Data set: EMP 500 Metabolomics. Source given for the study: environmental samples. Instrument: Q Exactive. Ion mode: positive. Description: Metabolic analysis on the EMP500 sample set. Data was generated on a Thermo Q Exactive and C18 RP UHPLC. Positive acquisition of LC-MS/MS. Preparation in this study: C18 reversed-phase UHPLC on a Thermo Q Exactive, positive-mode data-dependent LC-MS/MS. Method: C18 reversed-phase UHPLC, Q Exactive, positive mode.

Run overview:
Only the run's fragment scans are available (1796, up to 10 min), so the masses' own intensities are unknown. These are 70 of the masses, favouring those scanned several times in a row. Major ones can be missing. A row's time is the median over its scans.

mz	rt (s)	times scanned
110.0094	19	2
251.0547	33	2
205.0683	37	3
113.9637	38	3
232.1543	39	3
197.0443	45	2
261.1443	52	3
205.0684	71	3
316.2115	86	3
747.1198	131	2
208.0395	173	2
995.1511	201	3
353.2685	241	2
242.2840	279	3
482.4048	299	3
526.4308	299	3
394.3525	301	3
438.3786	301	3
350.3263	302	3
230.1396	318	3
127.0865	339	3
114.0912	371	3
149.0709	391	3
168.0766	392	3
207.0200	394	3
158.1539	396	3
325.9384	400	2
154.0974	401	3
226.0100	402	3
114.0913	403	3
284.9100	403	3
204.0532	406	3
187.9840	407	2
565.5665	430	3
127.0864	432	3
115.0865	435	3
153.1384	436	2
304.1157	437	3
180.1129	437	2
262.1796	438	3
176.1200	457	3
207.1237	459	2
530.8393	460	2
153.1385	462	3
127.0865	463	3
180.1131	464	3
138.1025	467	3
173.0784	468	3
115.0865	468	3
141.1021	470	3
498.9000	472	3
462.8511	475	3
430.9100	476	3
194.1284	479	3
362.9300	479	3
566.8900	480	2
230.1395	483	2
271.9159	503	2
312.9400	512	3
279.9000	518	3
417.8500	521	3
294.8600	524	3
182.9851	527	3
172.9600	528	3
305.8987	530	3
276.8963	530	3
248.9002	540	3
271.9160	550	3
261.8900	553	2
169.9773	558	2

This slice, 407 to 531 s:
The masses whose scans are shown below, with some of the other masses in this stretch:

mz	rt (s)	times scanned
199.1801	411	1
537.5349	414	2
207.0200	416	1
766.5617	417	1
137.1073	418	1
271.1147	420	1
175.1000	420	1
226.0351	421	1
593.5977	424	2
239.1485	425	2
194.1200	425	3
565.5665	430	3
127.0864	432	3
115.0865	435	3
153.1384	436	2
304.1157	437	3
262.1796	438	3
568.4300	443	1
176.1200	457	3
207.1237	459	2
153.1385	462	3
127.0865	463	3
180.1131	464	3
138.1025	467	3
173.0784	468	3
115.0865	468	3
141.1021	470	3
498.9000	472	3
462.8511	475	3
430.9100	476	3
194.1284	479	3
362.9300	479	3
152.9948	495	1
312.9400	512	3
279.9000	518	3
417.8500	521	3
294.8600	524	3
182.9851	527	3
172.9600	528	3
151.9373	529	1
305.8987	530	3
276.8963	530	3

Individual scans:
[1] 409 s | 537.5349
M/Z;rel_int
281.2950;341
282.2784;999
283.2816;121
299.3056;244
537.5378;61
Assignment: Tentatively N-[2-(hexadecanoylamino)ethyl]hexadecanamide, CCCCCCCCCCCCCCCC(=O)NCCNC(=O)CCCCCCCCCCCCCCC or a related isomer (C34H68N2O2, [M+H]+). Estimated probability 0.68.
Peak assignments: 281.2950 = C18H37N2+; 282.2784 = C18H36NO+; 299.3056 = C18H39N2O+; 537.5378 = C34H69N2O2+ (precursor)

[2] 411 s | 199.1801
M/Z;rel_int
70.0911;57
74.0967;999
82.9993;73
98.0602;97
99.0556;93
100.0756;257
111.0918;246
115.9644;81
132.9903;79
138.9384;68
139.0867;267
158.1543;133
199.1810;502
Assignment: Ion C11H23N2O+, likely [M+H]+ of C11H22N2O; structure open. Estimated probability 0.80.
Candidates for C11H22N2O [M+H]+, with the chance of each: 3-cyclohexyl-1,1-diethylurea, CCN(CC)C(=O)NC1CCCCC1: 0.36; not listed: 0.64
Peak assignments: 74.0967 = C4H12N+; 98.0602 = C5H8NO+; 99.0556 = C4H7N2O+; 100.0756 = C5H10NO+; 111.0918 = C6H11N2+; 158.1543 = C9H20NO+; 199.1810 = C11H23N2O+ (precursor)

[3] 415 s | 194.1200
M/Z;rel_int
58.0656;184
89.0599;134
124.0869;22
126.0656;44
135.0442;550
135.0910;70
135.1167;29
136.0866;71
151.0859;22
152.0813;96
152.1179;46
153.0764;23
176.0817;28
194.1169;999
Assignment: Ion C11H16NO2+, likely [M+H]+ of C11H15NO2; structure open. Estimated probability 0.88.
Peak assignments: 58.0656 = C3H8N+; 135.0442 = C8H7O2+; 135.1167 = C10H15+; 194.1169 = C11H16NO2+ (precursor)

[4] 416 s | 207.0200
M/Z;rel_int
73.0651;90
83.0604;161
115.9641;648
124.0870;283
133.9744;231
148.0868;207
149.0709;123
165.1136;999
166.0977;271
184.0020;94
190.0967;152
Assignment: Not annotated.

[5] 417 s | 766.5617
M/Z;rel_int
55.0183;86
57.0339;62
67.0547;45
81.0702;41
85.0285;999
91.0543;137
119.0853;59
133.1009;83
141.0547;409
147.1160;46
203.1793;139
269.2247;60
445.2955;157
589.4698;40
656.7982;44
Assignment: By mass alone: 141.0547 C7H9O3+, 133.1009 C10H13+, 119.0853 C9H11+, 91.0543 C7H7+, 85.0285 C4H5O2+, 57.0339 C3H5O+, 55.0183 C3H3O+.

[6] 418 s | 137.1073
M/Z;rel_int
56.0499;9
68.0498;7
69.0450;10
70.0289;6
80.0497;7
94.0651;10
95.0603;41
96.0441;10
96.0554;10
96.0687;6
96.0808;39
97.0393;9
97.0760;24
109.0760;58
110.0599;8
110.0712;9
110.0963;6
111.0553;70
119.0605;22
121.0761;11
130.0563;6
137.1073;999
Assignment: The ion is C8H13N2+. Estimated probability 1.00.
Peak assignments: 56.0499 = C3H6N+; 68.0498 = C4H6N+; 69.0450 = C3H5N2+; 80.0497 = C5H6N+; 94.0651 = C6H8N+; 95.0603 = C5H7N2+; 96.0808 = C6H10N+; 97.0760 = C5H9N2+; 109.0760 = C6H9N2+; 110.0963 = C7H12N+; 121.0761 = C7H9N2+; 137.1073 = C8H13N2+ (precursor)

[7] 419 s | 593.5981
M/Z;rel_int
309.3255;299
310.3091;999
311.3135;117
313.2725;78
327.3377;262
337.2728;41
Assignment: [M+H]+ of C38H76N2O2; probably CCCCCCCCCCCCCCCCCC(=O)NCCNC(=O)CCCCCCCCCCCCCCCCC or a near isomer. Estimated probability 0.74.
Peak assignments: 309.3255 = C20H41N2+; 310.3091 = C20H40NO+; 327.3377 = C20H43N2O+

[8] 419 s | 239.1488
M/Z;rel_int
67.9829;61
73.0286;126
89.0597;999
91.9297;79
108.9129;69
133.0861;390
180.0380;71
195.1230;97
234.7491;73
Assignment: [M+H]+ of C10H22O6, probably pentaethylene glycol, OCCOCCOCCOCCOCCO. Estimated probability 0.85. Class: Organooxygen compounds.
Candidates for C10H22O6 [M+H]+, with the chance of each: pentaethylene glycol, OCCOCCOCCOCCOCCO: 0.85; not listed: 0.15
Peak assignments: 73.0286 = C3H5O2+; 89.0597 = C4H9O2+; 133.0861 = C6H13O3+; 195.1230 = C8H19O5+

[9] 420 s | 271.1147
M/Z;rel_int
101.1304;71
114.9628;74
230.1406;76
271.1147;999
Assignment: Reads as inorganic or metal-containing ion. This scan alone may not settle the call. Estimated probability 0.78.

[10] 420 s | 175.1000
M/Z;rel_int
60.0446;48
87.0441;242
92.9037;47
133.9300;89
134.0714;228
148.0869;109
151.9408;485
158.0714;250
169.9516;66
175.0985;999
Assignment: Unassigned.

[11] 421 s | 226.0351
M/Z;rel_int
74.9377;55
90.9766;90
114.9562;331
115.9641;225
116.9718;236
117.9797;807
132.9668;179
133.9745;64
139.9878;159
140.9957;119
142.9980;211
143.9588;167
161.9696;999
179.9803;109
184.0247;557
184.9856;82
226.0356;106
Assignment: Reads as inorganic or metal-containing ion. Estimated probability 0.80.

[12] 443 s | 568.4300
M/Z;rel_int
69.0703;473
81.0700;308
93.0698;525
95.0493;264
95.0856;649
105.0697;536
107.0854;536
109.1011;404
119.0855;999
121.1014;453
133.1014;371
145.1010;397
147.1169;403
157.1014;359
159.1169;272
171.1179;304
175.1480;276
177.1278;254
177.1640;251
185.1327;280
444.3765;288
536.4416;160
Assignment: By mass alone: 159.1169 C12H15+, 157.1014 C12H13+, 147.1169 C11H15+, 145.1010 C11H13+, 133.1014 C10H13+, 121.1014 C9H13+, 119.0855 C9H11+, 109.1011 C8H13+, 107.0854 C8H11+, 105.0697 C8H9+, 95.0856 C7H11+, 95.0493 C6H7O+, 93.0698 C7H9+, 81.0700 C6H9+, 69.0703 C5H9+.

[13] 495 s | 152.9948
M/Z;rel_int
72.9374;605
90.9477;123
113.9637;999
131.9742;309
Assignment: Reads as inorganic or metal-containing ion. Estimated probability 0.80.

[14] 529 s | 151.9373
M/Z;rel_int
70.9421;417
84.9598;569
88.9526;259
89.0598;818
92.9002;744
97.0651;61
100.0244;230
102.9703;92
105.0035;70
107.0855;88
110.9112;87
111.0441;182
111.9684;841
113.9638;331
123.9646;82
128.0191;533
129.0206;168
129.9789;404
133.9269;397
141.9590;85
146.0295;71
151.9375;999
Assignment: Reads as inorganic or metal-containing ion. Estimated probability 0.80.

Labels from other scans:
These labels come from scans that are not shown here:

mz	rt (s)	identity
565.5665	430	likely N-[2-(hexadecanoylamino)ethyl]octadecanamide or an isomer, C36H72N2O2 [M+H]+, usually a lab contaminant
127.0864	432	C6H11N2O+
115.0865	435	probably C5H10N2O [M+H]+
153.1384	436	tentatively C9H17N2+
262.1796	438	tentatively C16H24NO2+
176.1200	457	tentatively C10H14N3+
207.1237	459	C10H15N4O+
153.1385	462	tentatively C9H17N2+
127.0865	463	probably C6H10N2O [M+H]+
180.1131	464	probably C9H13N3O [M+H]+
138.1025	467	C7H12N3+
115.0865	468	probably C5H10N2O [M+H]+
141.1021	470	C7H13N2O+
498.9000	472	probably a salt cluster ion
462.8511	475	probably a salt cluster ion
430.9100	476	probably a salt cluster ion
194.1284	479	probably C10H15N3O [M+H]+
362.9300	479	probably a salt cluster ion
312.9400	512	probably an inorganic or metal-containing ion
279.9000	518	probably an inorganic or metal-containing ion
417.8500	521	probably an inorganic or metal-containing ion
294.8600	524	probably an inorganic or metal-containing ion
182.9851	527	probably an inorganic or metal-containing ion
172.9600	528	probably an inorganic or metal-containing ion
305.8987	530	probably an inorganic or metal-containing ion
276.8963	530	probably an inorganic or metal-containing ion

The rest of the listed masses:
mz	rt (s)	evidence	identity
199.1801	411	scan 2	probably C11H22N2O [M+H]+
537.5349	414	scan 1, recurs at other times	tentatively N-[2-(hexadecanoylamino)ethyl]hexadecanamide or an isomer, C34H68N2O2 [M+H]+, usually a lab contaminant (perhaps background, or a peak's tail)
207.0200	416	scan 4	unassigned
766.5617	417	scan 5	unassigned
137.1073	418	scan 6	C8H13N2+
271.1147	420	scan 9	probably an inorganic or metal-containing ion
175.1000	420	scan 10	unassigned
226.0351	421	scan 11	probably an inorganic or metal-containing ion
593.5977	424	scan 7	likely CCCCCCCCCCCCCCCCCC(=O)NCCNC(=O)CCCCCCCCCCCCCCCCC or an isomer, C38H76N2O2 [M+H]+, usually a lab contaminant
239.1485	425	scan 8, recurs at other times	likely pentaethylene glycol, C10H22O6 [M+H]+, usually a lab contaminant (perhaps background, or a peak's tail)
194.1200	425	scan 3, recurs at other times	probably C11H15NO2 [M+H]+ (perhaps background, or a peak's tail)
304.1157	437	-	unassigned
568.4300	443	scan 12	unassigned
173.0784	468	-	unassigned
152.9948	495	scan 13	probably an inorganic or metal-containing ion
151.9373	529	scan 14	probably an inorganic or metal-containing ion